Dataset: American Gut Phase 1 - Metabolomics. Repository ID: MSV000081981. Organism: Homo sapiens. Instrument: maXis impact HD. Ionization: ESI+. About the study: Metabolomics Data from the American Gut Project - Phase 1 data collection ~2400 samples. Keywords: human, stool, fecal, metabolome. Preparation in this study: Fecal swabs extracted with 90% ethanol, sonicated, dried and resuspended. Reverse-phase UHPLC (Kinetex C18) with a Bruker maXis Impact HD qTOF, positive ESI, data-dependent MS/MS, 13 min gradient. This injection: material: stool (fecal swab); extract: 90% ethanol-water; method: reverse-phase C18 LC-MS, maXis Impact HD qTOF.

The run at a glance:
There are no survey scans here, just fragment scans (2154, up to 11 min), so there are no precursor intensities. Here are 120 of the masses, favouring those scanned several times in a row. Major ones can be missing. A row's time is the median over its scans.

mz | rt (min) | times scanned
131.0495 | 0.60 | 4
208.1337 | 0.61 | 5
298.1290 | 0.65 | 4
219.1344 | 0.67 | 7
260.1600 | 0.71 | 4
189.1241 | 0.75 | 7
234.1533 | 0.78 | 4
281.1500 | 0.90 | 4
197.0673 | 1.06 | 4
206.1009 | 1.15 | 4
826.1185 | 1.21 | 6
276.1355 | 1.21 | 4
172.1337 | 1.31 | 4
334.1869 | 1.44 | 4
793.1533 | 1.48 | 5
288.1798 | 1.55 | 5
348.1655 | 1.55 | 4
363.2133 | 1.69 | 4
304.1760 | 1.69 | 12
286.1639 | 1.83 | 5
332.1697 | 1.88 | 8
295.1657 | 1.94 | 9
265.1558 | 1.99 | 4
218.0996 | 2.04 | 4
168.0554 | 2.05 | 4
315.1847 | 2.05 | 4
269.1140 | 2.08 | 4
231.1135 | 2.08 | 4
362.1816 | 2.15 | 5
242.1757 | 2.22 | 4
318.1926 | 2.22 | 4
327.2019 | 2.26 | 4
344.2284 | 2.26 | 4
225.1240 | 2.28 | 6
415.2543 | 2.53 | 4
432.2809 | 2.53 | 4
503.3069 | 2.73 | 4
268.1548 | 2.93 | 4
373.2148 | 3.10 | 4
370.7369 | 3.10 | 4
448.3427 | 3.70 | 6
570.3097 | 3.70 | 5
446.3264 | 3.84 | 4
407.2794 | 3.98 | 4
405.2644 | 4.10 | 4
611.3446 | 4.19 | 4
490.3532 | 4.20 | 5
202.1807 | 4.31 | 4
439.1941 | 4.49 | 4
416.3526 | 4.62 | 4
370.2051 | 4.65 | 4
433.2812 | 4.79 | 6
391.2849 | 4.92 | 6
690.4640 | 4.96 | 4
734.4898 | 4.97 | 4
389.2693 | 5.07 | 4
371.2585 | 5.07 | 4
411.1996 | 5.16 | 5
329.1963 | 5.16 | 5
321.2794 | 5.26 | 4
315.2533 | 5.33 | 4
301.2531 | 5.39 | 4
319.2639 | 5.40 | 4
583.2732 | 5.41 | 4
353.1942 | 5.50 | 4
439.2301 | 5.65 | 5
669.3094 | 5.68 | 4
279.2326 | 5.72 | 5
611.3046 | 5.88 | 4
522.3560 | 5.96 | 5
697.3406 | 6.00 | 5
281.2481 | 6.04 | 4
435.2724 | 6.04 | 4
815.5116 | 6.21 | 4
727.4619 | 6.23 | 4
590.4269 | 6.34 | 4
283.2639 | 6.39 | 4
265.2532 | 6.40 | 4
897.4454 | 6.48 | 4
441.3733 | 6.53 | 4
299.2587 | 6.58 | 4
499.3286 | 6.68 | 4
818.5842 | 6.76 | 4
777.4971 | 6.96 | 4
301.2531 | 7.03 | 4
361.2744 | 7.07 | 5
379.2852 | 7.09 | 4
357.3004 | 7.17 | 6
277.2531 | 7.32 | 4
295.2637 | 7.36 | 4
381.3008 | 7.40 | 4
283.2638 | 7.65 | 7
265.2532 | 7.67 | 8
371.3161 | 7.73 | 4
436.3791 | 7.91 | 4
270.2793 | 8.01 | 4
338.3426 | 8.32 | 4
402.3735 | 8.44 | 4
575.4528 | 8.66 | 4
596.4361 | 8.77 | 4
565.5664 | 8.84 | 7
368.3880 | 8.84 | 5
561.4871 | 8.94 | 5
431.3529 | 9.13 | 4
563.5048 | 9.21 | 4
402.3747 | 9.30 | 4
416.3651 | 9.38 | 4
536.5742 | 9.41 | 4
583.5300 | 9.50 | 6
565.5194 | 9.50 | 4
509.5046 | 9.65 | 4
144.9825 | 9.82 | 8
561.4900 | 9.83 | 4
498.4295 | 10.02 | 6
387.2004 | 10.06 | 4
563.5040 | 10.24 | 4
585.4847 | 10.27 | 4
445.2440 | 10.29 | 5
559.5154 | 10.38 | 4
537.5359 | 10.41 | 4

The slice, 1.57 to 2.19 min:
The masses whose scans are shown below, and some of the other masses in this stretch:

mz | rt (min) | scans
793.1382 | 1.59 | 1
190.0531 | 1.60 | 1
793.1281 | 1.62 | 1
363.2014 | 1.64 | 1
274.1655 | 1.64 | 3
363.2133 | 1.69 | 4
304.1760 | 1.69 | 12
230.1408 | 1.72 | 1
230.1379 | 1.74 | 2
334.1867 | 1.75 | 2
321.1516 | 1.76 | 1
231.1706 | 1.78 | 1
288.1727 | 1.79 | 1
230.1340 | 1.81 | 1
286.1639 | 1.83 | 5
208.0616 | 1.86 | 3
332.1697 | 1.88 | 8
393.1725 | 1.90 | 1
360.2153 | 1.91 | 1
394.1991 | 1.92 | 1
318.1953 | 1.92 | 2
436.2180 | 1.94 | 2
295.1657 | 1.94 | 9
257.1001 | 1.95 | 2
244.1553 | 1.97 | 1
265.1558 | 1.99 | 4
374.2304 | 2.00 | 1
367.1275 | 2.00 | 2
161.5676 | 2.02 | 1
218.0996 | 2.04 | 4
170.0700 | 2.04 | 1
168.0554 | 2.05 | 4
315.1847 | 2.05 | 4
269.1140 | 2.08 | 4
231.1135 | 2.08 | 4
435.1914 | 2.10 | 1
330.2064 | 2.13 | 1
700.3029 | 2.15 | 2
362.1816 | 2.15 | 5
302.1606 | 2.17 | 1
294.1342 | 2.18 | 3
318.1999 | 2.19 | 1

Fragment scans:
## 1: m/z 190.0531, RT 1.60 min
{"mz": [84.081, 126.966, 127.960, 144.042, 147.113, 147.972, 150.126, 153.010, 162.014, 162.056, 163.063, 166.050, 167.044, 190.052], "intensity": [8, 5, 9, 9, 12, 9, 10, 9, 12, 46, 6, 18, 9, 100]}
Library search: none. No confident formula. Small ions: 84.081 C5H10N+. Commonly read as 84.081 (lysine or pipecolate immonium), though other structures fit.

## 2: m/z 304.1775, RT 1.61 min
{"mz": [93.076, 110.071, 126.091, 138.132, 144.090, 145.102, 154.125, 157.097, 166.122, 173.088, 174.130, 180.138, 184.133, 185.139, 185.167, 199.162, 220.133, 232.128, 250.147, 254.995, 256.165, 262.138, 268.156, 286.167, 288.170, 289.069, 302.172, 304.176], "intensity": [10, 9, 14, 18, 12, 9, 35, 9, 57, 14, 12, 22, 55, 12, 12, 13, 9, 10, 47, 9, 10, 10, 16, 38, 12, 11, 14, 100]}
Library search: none. No confident formula. Losses from the precursor: H2O to 286.167, 2 H2O to 268.156, 3 H2O to 250.147. Small ions: 145.102 C11H13+, 126.091 C7H12NO+.

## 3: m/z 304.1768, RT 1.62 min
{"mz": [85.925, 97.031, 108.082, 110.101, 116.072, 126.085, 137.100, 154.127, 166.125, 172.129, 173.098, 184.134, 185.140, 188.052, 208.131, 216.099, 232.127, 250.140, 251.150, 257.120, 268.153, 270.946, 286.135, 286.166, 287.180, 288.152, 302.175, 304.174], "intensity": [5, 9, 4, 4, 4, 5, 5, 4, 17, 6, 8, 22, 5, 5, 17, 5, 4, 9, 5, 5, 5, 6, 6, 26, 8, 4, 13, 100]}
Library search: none. Ranked ion formulas (unconfirmed): C14H26NO6+, score 0.19. Losses from the precursor: H2O to 286.166.

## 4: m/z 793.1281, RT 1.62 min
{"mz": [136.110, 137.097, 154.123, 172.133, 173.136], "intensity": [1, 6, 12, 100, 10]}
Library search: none. No confident formula. Small ions: 172.133 C9H18NO2+, 154.123 C9H16NO+.

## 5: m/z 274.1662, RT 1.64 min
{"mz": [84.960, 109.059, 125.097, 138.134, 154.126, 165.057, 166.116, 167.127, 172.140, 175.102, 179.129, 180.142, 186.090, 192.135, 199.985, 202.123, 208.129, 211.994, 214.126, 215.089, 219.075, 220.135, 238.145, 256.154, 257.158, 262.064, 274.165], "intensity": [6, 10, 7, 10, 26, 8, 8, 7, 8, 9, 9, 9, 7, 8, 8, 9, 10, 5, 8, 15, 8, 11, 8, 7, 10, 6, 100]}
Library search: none. No confident formula. Losses from the precursor: 2 H2O to 238.145, 3 H2O to 220.135.

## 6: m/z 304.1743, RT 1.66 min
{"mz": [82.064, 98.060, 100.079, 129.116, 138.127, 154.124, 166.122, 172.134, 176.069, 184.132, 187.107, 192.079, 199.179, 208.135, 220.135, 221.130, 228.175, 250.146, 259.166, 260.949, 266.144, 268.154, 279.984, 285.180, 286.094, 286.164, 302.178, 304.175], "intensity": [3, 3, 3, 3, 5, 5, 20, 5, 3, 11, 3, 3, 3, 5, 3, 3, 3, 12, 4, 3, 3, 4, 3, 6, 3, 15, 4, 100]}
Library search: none. No confident formula. Losses from the precursor: H2O to 286.164, 2 H2O to 268.154. Small ions: 172.134 C9H18NO2+, 98.060 C5H8NO+.

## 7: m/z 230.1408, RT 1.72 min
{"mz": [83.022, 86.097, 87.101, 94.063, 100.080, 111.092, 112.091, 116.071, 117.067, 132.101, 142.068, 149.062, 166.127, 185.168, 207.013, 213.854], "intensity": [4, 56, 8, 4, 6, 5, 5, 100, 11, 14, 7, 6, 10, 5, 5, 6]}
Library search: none. No confident formula. Small ions: 116.071 C5H10NO2+, 86.097 C5H12N+. Commonly read as 86.097 (leucine or isoleucine immonium), though other structures fit.

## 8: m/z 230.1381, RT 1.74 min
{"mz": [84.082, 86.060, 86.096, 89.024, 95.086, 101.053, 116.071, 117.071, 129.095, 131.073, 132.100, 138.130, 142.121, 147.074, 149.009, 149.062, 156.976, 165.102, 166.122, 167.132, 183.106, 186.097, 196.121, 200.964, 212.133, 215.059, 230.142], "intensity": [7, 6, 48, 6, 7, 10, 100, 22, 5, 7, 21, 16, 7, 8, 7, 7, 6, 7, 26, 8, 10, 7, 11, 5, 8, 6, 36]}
Best ion formula, uncertain: C11H20NO4+. This scan alone may not settle the call.
Peak formulas, by exact mass: 230.142 C11H20NO4+ (precursor) | 166.122 C10H16NO+ (loss of CH2O2 + H2O) | 116.071 C5H10NO2+ (loss of C6H10O2) | 95.086 C7H11+ (loss of C4H9NO4) | 89.024 C3H5O3+ (loss of C8H15NO) | 86.096 C5H12N+ (loss of C6H8O4) | 86.060 C4H8NO+ (loss of C7H12O3)

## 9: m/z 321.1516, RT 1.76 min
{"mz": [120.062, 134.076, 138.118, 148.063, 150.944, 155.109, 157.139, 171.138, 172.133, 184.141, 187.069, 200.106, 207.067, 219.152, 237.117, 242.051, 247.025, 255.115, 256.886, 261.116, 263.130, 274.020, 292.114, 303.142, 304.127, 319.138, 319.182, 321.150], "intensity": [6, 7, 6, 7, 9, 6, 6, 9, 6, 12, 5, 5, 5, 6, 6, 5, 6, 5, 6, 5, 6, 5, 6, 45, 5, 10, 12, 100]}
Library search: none. No confident formula. Losses from the precursor: H2O to 303.142. Small ions: 172.133 C9H18NO2+, 171.138 C10H19O2+.

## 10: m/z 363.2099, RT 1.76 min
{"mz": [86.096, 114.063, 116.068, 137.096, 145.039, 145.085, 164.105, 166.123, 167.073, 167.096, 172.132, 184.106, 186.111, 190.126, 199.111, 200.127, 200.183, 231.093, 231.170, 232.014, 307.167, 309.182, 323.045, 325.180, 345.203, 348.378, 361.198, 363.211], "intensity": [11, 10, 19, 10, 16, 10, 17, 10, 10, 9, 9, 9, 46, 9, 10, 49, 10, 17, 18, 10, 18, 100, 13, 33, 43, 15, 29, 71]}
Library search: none. No confident formula. Small ions: 166.123 C10H16NO+, 145.039 C8H5N2O+, 86.096 C5H12N+.

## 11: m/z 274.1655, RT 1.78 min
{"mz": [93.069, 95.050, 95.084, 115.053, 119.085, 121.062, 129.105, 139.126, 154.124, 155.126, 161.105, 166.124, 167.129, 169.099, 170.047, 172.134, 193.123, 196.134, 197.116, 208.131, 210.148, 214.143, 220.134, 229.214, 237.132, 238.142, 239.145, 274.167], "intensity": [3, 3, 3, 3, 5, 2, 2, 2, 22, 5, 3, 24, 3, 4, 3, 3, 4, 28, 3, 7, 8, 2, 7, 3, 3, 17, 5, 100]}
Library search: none. No confident formula. Losses from the precursor: 3 H2O to 220.134. Small ions: 95.050 C6H7O+.

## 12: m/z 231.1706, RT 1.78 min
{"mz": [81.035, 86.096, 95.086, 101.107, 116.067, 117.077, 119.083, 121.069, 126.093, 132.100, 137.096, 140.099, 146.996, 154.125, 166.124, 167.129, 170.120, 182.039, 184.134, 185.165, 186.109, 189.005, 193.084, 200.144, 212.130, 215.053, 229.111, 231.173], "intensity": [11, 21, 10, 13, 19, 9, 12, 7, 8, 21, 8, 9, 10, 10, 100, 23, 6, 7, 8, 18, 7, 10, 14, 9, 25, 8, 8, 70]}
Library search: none. No confident formula. Losses from the precursor: CH2O2 to 185.165. Small ions: 137.096 C9H13O+, 101.107 C5H13N2+.

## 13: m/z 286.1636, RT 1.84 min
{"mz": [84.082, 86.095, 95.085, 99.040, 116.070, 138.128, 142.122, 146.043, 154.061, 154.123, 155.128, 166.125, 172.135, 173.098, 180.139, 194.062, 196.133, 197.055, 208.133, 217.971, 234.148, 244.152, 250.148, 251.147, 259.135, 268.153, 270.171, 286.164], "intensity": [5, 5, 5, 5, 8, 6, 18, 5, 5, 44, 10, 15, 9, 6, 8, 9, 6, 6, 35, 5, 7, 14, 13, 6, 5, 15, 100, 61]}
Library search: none. No confident formula. Losses from the precursor: H2O to 268.153, C2H2O to 244.152. Small ions: 154.123 C9H16NO+, 138.128 C9H16N+, 116.070 C5H10NO2+.

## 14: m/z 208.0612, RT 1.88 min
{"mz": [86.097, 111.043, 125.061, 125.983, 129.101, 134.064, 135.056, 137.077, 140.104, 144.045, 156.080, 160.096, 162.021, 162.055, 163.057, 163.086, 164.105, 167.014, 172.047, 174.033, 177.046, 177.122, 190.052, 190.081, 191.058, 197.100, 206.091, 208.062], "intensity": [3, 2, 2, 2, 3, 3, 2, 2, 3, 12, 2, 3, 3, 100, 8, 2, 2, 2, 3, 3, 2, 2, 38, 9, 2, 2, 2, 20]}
Best ion formula, uncertain: C10H10NO4+. This scan alone may not settle the call.
Possible structures for C10H9NO4 [M+H]+ (probability): 5-Hydroxy-6-methoxy-1h-indole-2-carboxylic acid, COc1cc2[nH]c(C(=O)O)cc2cc1O, p=0.07 | 2-methyl-5,6-dioxo-1,3-dihydroindole-2-carboxylic acid, CC1(C(=O)O)CC2=CC(=O)C(=O)C=C2N1, p=0.03 | none of these, p=0.90
Peak formulas, by exact mass: 208.062 C10H10NO4+ (precursor) | 162.055 C9H8NO2+ (loss of CH2O2) | 144.045 C9H6NO+ (loss of CH2O2 + H2O)

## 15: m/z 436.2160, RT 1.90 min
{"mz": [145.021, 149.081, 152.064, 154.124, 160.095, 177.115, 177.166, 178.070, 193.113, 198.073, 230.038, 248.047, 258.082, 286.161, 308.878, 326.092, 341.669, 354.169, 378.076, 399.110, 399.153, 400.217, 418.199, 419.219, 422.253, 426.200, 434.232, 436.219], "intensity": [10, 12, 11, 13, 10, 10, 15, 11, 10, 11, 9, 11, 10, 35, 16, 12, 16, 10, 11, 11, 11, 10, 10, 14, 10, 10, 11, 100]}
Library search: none. No confident formula. Small ions: 149.081 C6H13O4+.

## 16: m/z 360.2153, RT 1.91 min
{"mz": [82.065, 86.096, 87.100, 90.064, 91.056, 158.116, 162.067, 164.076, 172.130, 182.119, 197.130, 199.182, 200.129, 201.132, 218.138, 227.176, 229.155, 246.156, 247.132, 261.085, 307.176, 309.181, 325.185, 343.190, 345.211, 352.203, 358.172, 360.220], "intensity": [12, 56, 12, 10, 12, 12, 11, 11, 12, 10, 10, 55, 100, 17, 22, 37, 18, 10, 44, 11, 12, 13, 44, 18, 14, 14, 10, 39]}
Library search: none. No confident formula. Losses from the precursor: NH3 to 343.190. Small ions: 86.096 C5H12N+, 82.065 C5H8N+. Commonly read as 86.096 (leucine or isoleucine immonium), though other structures fit.

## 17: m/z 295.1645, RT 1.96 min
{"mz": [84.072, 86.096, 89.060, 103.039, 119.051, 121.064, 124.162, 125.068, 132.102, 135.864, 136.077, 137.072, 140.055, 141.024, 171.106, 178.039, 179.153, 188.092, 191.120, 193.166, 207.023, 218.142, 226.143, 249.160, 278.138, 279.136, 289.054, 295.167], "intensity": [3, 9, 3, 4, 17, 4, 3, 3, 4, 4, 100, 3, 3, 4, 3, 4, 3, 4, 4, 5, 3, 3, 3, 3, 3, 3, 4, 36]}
[M+H]+ of C15H22N2O4; a weak lead is H-Tyr-Leu-OH, CC(C)CC(NC(=O)C(N)Cc1ccc(O)cc1)C(=O)O or something close to it. Class: Carboxylic acids and derivatives. This scan alone may not settle the call.
Peak formulas, by exact mass: 295.167 C15H23N2O4+ (precursor) | 188.092 C8H14NO4+ (loss of C7H9N) | 136.077 C8H10NO+ (loss of C7H13NO3) | 132.102 C6H14NO2+ (loss of C9H9NO2) | 121.064 C8H9O+ (loss of C7H14N2O3) | 86.096 C5H12N+

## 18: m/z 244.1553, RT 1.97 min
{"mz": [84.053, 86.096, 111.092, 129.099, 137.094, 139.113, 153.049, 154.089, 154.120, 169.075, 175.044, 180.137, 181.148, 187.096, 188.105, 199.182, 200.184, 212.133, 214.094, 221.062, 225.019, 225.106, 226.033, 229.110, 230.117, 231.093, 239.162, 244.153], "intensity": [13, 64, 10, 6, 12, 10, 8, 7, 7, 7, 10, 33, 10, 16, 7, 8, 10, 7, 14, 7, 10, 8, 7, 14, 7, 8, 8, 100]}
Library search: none. No confident formula. Small ions: 139.113 C9H15O+, 111.092 C6H11N2+.

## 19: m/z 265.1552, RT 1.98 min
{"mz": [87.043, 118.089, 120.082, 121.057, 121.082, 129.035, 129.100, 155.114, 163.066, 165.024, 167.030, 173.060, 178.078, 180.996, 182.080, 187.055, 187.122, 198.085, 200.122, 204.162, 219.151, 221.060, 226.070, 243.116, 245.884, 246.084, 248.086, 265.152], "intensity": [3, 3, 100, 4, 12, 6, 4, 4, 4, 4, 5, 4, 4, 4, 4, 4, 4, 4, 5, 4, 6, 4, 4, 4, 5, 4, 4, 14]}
Likely formula C14H20N2O3 ([M+H]+, ion C14H21N2O3+). Class: Carboxylic acids and derivatives.
Possible structures for C14H20N2O3 [M+H]+ (probability): Phenylalanylvaline, CC(C)C(NC(=O)C(N)Cc1ccccc1)C(=O)O, p=0.15 | none of these, p=0.85
Peak formulas, by exact mass: 265.152 C14H21N2O3+ (precursor) | 120.082 C8H10N+ (loss of C6H11NO3)

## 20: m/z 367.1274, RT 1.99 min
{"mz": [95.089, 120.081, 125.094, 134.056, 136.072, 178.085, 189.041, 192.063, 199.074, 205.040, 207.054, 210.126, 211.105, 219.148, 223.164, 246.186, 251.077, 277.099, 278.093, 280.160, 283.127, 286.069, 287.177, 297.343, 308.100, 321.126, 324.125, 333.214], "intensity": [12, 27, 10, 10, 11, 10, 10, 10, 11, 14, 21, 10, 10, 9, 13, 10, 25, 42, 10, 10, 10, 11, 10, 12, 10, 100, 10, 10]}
Best ion formula, uncertain: C18H18F3N2O3+. This scan alone may not settle the call.

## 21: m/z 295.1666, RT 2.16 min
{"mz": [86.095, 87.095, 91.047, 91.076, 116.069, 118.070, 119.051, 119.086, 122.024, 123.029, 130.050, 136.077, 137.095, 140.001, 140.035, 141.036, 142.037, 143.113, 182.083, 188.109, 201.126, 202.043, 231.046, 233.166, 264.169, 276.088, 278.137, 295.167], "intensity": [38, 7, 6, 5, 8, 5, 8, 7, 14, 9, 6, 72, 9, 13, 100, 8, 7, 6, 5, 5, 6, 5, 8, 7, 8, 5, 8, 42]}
Likely formula C15H22N2O4 ([M+H]+, ion C15H23N2O4+). Class: Carboxylic acids and derivatives. This scan alone may not settle the call.
Peak formulas, by exact mass: 295.167 C15H23N2O4+ (precursor) | 140.035 C6H6NO3+ (loss of C9H17NO) | 136.077 C8H10NO+ (loss of C7H13NO3) | 130.050 C5H8NO3+ (loss of C10H15NO) | 122.024 C6H4NO2+ (loss of C9H19NO2) | 119.086 C9H11+ (loss of C6H12N2O4) | 91.076 C4H11O2+

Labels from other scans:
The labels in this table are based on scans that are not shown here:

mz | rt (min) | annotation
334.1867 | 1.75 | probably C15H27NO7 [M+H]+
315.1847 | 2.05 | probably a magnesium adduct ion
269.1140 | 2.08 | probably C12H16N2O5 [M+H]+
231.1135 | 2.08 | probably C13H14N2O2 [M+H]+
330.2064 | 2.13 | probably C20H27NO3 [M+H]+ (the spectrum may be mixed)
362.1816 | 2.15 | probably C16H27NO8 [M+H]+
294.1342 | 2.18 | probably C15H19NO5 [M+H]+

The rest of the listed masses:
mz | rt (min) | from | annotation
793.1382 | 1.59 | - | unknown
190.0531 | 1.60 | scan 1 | unknown
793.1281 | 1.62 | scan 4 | unknown
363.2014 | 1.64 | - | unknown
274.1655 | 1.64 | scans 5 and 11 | unknown
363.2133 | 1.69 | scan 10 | unknown
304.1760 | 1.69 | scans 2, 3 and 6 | unknown
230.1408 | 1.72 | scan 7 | unknown
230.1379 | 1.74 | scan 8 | tentatively C11H20NO4+
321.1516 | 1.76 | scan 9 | unknown
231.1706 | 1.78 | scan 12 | unknown
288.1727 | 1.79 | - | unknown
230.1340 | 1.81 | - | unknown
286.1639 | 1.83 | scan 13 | unknown
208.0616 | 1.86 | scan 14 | tentatively C10H10NO4+
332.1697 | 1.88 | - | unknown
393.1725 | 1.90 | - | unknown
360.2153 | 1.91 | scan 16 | unknown
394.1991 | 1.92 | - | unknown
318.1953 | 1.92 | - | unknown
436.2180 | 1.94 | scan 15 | unknown
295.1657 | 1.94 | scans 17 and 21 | tentatively H-Tyr-Leu-OH or an isomer, C15H22N2O4 [M+H]+
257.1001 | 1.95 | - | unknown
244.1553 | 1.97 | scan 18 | unknown
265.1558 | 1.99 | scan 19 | probably C14H20N2O3 [M+H]+
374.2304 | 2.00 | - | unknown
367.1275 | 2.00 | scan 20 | tentatively C18H18F3N2O3+
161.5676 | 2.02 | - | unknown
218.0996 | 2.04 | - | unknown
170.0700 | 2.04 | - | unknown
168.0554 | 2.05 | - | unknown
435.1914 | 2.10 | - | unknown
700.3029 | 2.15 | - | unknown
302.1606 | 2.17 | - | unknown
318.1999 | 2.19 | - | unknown